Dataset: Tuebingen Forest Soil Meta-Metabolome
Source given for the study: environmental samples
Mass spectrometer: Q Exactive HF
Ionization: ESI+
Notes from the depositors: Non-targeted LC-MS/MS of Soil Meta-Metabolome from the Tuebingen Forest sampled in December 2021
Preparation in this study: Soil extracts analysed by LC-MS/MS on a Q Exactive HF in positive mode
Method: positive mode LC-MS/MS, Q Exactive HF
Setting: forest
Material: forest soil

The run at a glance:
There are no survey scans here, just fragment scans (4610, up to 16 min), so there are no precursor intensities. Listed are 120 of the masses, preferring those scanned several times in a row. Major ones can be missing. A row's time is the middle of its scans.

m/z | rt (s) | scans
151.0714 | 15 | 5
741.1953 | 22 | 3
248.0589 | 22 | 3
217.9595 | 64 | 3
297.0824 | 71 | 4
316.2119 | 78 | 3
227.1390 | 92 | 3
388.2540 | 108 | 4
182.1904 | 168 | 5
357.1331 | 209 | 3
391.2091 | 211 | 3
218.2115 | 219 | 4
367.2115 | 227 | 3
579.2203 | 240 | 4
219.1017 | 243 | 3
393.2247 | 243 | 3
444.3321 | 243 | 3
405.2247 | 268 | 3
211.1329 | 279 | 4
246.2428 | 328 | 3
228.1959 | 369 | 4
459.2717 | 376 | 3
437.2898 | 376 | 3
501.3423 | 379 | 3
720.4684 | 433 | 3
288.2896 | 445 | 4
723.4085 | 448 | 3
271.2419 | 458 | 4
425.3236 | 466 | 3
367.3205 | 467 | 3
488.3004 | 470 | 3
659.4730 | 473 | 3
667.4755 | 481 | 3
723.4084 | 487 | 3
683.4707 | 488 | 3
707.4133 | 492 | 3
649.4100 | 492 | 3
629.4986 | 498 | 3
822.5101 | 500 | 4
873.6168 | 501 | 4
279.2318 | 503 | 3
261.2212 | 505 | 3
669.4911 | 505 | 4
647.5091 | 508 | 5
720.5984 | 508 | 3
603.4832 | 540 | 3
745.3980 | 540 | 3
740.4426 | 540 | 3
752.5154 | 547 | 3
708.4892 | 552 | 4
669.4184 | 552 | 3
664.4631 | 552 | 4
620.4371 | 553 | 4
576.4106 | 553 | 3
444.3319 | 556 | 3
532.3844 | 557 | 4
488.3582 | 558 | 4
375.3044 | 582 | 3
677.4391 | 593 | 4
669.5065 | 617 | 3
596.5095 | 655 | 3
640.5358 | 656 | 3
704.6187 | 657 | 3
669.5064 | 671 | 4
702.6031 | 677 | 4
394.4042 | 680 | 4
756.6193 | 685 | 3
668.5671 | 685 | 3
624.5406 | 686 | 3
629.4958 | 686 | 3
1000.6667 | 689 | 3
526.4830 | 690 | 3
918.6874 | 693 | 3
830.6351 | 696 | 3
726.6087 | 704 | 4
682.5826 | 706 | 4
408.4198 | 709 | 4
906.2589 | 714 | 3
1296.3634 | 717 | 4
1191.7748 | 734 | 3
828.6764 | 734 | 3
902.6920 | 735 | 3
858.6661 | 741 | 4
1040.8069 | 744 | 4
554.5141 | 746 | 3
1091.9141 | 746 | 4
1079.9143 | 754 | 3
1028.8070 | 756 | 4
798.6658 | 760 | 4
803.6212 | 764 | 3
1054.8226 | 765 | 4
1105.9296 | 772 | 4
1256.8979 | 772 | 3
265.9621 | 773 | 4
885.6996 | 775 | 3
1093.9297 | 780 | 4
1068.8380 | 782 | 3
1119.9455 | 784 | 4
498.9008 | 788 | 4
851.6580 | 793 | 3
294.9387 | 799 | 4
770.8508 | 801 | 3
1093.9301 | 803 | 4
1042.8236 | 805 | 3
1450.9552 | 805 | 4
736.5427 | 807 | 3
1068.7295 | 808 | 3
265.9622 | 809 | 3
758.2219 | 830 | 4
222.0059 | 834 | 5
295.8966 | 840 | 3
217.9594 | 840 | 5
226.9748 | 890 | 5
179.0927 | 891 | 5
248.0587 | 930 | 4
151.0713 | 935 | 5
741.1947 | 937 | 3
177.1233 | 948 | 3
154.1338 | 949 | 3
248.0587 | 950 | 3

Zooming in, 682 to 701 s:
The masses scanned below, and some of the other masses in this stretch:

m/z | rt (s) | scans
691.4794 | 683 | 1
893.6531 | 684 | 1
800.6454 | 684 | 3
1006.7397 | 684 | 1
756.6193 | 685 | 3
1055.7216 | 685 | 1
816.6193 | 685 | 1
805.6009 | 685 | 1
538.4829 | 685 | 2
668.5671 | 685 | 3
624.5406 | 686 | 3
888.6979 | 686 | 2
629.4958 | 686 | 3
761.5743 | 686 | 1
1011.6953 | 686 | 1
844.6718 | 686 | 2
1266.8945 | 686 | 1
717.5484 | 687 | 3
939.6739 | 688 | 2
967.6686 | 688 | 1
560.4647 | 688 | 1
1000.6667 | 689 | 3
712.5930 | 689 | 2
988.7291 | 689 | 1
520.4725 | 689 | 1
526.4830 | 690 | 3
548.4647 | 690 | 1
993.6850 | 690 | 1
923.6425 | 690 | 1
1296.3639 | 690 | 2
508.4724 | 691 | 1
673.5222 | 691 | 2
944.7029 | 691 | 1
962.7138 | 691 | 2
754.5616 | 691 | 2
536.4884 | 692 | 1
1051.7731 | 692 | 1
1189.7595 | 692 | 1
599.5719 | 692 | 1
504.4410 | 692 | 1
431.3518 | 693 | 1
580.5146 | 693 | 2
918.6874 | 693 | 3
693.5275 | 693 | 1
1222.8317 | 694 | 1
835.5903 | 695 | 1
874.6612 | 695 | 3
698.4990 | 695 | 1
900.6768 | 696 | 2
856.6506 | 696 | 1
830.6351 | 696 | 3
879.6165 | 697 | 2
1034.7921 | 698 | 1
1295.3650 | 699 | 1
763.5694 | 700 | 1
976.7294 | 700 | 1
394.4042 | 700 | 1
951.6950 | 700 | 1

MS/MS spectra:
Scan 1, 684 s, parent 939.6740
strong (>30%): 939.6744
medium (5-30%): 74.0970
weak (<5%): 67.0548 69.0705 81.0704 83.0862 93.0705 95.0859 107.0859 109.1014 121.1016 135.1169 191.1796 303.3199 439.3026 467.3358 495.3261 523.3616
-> Low-mass fragments fit 109.1014 C8H13+, 107.0859 C8H11+, 95.0859 C7H11+, 81.0704 C6H9+.

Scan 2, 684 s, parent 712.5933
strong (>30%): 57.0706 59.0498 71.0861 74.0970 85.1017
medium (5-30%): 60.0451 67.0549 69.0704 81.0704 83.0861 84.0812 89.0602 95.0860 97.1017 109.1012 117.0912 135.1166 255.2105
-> Composition C38H82NO10+; not identified further. (p = 0.96). Class: Organooxygen compounds. A better scan would help confirm this.
Peak assignments:
  57.0706: C4H9+
  59.0498: C3H7O+
  67.0549: C5H7+
  69.0704: C5H9+
  71.0861: C5H11+
  81.0704: C6H9+
  83.0861: C6H11+
  85.1017: C6H13+
  95.0860: C7H11+
  97.1017: C7H13+
  109.1012: C8H13+
  117.0912: C6H13O2+
  255.2105: C19H27+

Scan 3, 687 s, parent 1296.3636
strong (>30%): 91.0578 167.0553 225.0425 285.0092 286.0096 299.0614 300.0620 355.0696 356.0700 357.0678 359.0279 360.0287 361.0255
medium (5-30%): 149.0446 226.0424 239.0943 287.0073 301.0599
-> Reads as siloxane background ion. (p = 0.95)

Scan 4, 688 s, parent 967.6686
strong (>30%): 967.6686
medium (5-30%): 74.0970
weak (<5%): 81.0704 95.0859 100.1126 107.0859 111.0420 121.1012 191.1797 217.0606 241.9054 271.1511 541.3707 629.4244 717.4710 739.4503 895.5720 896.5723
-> Low-mass fragments fit 107.0859 C8H11+, 100.1126 C6H14N+, 95.0859 C7H11+, 81.0704 C6H9+, 74.0970 C4H12N+.

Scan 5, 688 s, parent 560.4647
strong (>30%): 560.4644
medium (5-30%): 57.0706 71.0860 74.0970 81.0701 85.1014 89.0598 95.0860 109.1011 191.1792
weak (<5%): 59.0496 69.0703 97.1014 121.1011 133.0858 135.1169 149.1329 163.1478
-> Tentatively the lipid Cer 33:2;O3 (C33H63NO4, [M+Na]+). This ion alone may not settle the call. (p = 0.66).
Peak assignments:
  57.0706: C4H9+
  59.0496: C3H7O+
  69.0703: C5H9+
  71.0860: C5H11+
  74.0970: C4H12N+
  81.0701: C6H9+
  85.1014: C6H13+
  95.0860: C7H11+
  97.1014: C7H13+
  109.1011: C8H13+
  149.1329: C11H17+
  163.1478: C12H19+
  191.1792: C14H23+
  560.4644: C33H63NNaO4+ (precursor)

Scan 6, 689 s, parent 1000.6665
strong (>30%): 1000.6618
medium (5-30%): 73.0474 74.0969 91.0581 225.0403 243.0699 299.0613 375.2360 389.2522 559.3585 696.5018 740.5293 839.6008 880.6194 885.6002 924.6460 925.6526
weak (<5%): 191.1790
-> Low-mass fragments fit 74.0969 C4H12N+.

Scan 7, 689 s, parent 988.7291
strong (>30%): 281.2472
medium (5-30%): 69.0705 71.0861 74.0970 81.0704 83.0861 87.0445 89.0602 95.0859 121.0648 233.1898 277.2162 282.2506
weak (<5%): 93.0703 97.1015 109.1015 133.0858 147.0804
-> Low-mass fragments fit 121.0648 C8H9O+, 95.0859 C7H11+, 89.0602 C4H9O2+, 87.0445 C4H7O2+, 83.0861 C6H11+, 81.0704 C6H9+.

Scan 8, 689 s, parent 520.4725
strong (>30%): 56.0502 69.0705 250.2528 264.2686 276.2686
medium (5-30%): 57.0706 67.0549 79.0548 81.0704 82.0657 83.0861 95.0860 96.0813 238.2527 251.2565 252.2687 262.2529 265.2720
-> ceramide; Cer 33:3;O2; C33H61NO3; [M+H]+. Only the total of carbons and double bonds is known.
Peak assignments:
  56.0502: C3H6N+
  57.0706: C4H9+
  67.0549: C5H7+
  69.0705: C5H9+
  79.0548: C6H7+
  81.0704: C6H9+
  82.0657: C5H8N+
  83.0861: C6H11+
  95.0860: C7H11+
  96.0813: C6H10N+
  238.2527: C16H32N+
  250.2528: C17H32N+
  252.2687: C17H34N+
  262.2529: C18H32N+
  264.2686: C18H34N+
  276.2686: C19H34N+

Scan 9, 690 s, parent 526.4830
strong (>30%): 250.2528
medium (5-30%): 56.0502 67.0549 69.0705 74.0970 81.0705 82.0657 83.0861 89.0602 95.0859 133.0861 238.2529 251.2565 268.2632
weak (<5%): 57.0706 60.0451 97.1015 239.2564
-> Composition C32H64NO4+; not identified further. (p = 1.00).
Peak assignments:
  56.0502: C3H6N+
  57.0706: C4H9+
  60.0451: C2H6NO+
  67.0549: C5H7+
  69.0705: C5H9+
  74.0970: C4H12N+
  81.0705: C6H9+
  82.0657: C5H8N+
  83.0861: C6H11+
  95.0859: C7H11+
  97.1015: C7H13+
  238.2529: C16H32N+
  250.2528: C17H32N+
  268.2632: C17H34NO+

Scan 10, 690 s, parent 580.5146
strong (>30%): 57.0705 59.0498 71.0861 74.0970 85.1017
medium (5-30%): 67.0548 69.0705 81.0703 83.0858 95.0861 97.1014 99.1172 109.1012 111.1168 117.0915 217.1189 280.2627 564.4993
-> Composition C32H70NO7+; not identified further. A better scan would help confirm this. (p = 0.93).
Peak assignments:
  57.0705: C4H9+
  59.0498: C3H7O+
  67.0548: C5H7+
  69.0705: C5H9+
  71.0861: C5H11+
  81.0703: C6H9+
  83.0858: C6H11+
  85.1017: C6H13+
  95.0861: C7H11+
  97.1014: C7H13+
  99.1172: C7H15+
  109.1012: C8H13+
  111.1168: C8H15+
  117.0915: C6H13O2+

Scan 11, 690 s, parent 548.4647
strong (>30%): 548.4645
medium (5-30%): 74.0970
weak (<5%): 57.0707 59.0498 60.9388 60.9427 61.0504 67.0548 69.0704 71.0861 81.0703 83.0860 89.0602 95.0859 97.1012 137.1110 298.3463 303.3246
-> Tentatively the lipid Cer 32:1;O3 (C32H63NO4, [M+Na]+). This ion alone may not settle the call. (p = 0.77).
Peak assignments:
  57.0707: C4H9+
  59.0498: C3H7O+
  67.0548: C5H7+
  69.0704: C5H9+
  71.0861: C5H11+
  74.0970: C4H12N+
  81.0703: C6H9+
  83.0860: C6H11+
  95.0859: C7H11+
  97.1012: C7H13+
  298.3463: C20H44N+
  548.4645: C32H63NNaO4+ (precursor)

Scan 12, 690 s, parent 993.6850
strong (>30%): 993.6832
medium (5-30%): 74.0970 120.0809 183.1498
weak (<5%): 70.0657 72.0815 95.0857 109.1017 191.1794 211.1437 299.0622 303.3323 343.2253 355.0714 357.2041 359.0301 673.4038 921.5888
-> Low-mass fragments fit 120.0809 C8H10N+, 109.1017 C8H13+, 95.0857 C7H11+, 74.0970 C4H12N+.

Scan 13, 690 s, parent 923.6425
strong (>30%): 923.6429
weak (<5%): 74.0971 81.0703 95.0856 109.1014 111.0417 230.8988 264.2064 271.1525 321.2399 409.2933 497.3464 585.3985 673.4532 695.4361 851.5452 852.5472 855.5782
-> Low-mass fragments fit 109.1014 C8H13+, 95.0856 C7H11+, 81.0703 C6H9+.

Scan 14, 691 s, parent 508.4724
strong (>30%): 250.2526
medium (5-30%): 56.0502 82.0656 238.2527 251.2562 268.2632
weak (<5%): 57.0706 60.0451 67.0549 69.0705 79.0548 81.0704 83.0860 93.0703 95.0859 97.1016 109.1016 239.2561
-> [M+H]+ of Cer 32:2;O2, C32H61NO3. (p = 0.93).
Peak assignments:
  56.0502: C3H6N+
  67.0549: C5H7+
  69.0705: C5H9+
  81.0704: C6H9+
  82.0656: C5H8N+
  95.0859: C7H11+
  238.2527: C16H32N+
  250.2526: C17H32N+
  268.2632: C17H34NO+

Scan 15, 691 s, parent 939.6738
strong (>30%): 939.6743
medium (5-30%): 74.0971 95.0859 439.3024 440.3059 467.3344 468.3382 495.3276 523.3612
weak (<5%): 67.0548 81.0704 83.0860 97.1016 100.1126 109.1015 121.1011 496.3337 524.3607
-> Low-mass fragments fit 109.1015 C8H13+, 100.1126 C6H14N+, 97.1016 C7H13+, 95.0859 C7H11+, 83.0860 C6H11+, 81.0704 C6H9+.

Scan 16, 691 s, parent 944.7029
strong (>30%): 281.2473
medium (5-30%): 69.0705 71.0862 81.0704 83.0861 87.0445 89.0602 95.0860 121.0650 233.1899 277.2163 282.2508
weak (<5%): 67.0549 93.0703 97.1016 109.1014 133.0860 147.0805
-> Low-mass fragments fit 121.0650 C8H9O+, 95.0860 C7H11+, 89.0602 C4H9O2+, 87.0445 C4H7O2+, 83.0861 C6H11+, 81.0704 C6H9+.

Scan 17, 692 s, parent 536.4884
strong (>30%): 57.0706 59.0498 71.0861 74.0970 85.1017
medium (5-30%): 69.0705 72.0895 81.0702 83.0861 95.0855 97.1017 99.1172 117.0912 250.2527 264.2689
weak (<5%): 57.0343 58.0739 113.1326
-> Composition C30H66NO6+; not identified further. (p = 0.93).
Peak assignments:
  57.0343: C3H5O+
  57.0706: C4H9+
  59.0498: C3H7O+
  69.0705: C5H9+
  71.0861: C5H11+
  81.0702: C6H9+
  83.0861: C6H11+
  85.1017: C6H13+
  95.0855: C7H11+
  97.1017: C7H13+
  99.1172: C7H15+
  113.1326: C8H17+
  117.0912: C6H13O2+
  250.2527: C17H32N+
  264.2689: C18H34N+

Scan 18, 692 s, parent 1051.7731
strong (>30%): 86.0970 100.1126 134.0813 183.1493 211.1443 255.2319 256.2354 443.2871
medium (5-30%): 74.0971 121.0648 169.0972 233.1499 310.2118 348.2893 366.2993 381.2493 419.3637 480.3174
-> Low-mass fragments fit 169.0972 C8H13N2O2+, 134.0813 C5H12NO3+, 121.0648 C8H9O+, 100.1126 C6H14N+, 86.0970 C5H12N+.

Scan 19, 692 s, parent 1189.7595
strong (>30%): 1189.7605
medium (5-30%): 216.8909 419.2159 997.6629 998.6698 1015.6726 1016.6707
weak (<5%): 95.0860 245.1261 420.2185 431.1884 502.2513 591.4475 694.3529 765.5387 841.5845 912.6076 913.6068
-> Low-mass fragments fit 95.0860 C7H11+.

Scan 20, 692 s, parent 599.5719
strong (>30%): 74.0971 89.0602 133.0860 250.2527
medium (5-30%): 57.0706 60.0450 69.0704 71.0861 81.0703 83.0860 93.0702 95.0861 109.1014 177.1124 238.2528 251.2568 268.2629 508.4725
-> Likely the lipid Cer 36:1;O3 (C36H71NO4, [M+NH4]+). (p = 0.79).
Peak assignments:
  57.0706: C4H9+
  60.0450: C2H6NO+
  69.0704: C5H9+
  71.0861: C5H11+
  74.0971: C4H12N+
  81.0703: C6H9+
  83.0860: C6H11+
  93.0702: C7H9+
  95.0861: C7H11+
  109.1014: C8H13+
  238.2528: C16H32N+
  250.2527: C17H32N+
  268.2629: C17H34NO+

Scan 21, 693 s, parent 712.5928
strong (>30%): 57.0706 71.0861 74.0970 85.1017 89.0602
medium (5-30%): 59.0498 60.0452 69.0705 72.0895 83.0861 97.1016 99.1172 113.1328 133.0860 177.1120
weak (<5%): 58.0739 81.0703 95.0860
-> Composition C38H82NO10+; not identified further. (p = 0.95). Class: Organooxygen compounds. A better scan would help confirm this.
Peak assignments:
  57.0706: C4H9+
  59.0498: C3H7O+
  69.0705: C5H9+
  71.0861: C5H11+
  81.0703: C6H9+
  83.0861: C6H11+
  85.1017: C6H13+
  95.0860: C7H11+
  97.1016: C7H13+
  99.1172: C7H15+
  113.1328: C8H17+

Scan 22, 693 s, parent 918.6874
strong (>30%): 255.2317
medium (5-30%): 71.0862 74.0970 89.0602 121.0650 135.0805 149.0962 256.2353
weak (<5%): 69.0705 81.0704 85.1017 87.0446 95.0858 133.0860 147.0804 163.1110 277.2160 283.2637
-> Low-mass fragments fit 149.0962 C10H13O+, 135.0805 C9H11O+, 121.0650 C8H9O+, 89.0602 C4H9O2+.

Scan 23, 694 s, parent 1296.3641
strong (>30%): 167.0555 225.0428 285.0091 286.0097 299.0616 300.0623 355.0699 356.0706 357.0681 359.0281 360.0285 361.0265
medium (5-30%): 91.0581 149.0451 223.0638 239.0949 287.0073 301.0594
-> Reads as siloxane background ion. (p = 0.95)

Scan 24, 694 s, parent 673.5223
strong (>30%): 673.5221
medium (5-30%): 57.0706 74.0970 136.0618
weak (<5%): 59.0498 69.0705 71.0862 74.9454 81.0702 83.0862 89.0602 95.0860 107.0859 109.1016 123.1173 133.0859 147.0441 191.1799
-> Tentative composition C36H74NaO9+. This ion alone may not settle the call.

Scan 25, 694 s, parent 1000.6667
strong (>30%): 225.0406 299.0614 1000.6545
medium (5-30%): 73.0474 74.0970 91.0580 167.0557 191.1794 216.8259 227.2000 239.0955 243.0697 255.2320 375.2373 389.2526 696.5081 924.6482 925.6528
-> Unknown.

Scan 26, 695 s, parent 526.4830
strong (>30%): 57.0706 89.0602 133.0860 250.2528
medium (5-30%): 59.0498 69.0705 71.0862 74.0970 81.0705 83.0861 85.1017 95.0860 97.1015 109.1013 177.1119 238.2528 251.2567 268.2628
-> Elutes with scan 11, and together they fit one molecule, C32H63NO4, as [M+Na]+ there and [M+H]+ here. That would make the ion C32H64NO4+.
Peak assignments:
  57.0706: C4H9+
  59.0498: C3H7O+
  69.0705: C5H9+
  71.0862: C5H11+
  74.0970: C4H12N+
  81.0705: C6H9+
  83.0861: C6H11+
  85.1017: C6H13+
  95.0860: C7H11+
  97.1015: C7H13+
  109.1013: C8H13+
  238.2528: C16H32N+
  250.2528: C17H32N+
  268.2628: C17H34NO+

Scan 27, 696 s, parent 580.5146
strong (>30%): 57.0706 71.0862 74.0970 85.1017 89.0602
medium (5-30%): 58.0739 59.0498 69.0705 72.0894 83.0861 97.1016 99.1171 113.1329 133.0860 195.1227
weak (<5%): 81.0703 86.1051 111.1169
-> Tentative composition C32H70NO7+. A better scan would help confirm this. (p = 0.83).
Peak assignments:
  57.0706: C4H9+
  59.0498: C3H7O+
  69.0705: C5H9+
  71.0862: C5H11+
  83.0861: C6H11+
  85.1017: C6H13+
  97.1016: C7H13+
  99.1171: C7H15+
  113.1329: C8H17+
  195.1227: C8H19O5+

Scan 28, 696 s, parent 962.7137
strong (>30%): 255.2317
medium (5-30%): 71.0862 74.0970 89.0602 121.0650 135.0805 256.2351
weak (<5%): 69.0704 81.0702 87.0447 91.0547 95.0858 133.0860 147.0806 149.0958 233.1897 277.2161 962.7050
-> Low-mass fragments fit 135.0805 C9H11O+, 121.0650 C8H9O+, 89.0602 C4H9O2+, 74.0970 C4H12N+.

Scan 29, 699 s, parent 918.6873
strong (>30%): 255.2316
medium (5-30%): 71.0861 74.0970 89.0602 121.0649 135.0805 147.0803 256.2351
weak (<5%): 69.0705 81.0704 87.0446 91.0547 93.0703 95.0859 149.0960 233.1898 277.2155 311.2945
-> Low-mass fragments fit 147.0803 C10H11O+, 135.0805 C9H11O+, 121.0649 C8H9O+, 89.0602 C4H9O2+, 74.0970 C4H12N+.

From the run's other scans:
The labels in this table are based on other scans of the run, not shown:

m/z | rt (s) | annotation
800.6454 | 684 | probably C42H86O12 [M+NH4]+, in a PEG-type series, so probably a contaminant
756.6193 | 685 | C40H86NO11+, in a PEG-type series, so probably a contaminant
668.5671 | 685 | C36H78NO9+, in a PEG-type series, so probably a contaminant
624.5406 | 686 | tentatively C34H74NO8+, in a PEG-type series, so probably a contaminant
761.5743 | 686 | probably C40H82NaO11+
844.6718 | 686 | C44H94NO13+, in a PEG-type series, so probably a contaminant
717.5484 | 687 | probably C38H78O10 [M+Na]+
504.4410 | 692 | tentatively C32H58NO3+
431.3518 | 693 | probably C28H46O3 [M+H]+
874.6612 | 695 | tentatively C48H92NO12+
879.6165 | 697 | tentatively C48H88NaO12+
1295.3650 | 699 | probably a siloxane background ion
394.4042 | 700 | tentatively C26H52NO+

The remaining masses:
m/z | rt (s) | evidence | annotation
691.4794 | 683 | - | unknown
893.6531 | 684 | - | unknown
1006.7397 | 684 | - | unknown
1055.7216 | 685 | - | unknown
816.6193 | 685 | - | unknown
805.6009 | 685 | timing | probably [M+Na]+ of the molecule that gives 800.6454 (C42H86O12), in a PEG-type series, so probably a contaminant
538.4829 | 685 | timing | probably [M+H]+ of the molecule that gives 560.4647 (tentatively Cer 33:2;O3)
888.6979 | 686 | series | probably a PEG-type polymer or detergent, in a series 44.026 Da apart in neutral mass
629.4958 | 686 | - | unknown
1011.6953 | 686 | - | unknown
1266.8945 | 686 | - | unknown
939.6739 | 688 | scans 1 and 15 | unknown
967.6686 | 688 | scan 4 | unknown
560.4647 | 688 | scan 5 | tentatively Cer 33:2;O3, C33H63NO4 [M+Na]+
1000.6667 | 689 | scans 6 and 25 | unknown
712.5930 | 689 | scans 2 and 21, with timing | probably [M+NH4]+ of the molecule that gives 717.5484 (C38H78O10)
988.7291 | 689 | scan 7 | unknown
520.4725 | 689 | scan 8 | Cer 33:3;O2, C33H61NO3 [M+H]+
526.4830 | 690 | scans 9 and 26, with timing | probably [M+H]+ of the molecule that gives 548.4647 (tentatively Cer 32:1;O3)
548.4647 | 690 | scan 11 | tentatively Cer 32:1;O3, C32H63NO4 [M+Na]+
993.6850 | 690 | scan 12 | unknown
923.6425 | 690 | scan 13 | unknown
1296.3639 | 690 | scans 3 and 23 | probably a siloxane background ion
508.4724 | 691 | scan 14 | Cer 32:2;O2, C32H61NO3 [M+H]+
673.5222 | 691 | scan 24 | tentatively C36H74NaO9+
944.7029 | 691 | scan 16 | unknown
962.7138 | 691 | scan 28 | unknown
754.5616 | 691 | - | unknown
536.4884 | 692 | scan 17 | C30H66NO6+, in a PEG-type series, so probably a contaminant
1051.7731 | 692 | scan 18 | unknown
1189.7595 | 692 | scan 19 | unknown
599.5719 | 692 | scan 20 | likely Cer 36:1;O3, C36H71NO4 [M+NH4]+
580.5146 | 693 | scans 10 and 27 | probably C32H70NO7+, in a PEG-type series, so probably a contaminant
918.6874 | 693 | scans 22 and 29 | unknown
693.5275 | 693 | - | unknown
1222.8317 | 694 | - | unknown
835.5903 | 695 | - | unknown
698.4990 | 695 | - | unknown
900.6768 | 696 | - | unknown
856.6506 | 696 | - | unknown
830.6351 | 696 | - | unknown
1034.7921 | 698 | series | probably a PEG-type polymer or detergent, in a series 44.026 Da apart in neutral mass
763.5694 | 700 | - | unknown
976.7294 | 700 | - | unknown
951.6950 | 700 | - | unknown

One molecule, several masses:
- At 684 s, 2 masses probably come from one molecule, C42H86O12, in a PEG-type series, so probably a contaminant: 800.6454 [M+NH4]+ and 805.6009 [M+Na]+.
- At 687 s, 2 masses probably come from one molecule, C38H78O10: 717.5484 [M+Na]+ and 712.5930 [M+NH4]+.
- At 688 s, 2 masses probably come from one molecule, tentatively Cer 33:2;O3 (C33H63NO4): 560.4647 [M+Na]+ and 538.4829 [M+H]+.
- At 690 s, 2 masses probably come from one molecule, tentatively Cer 32:1;O3 (C32H63NO4): 548.4647 [M+Na]+ and 526.4830 [M+H]+.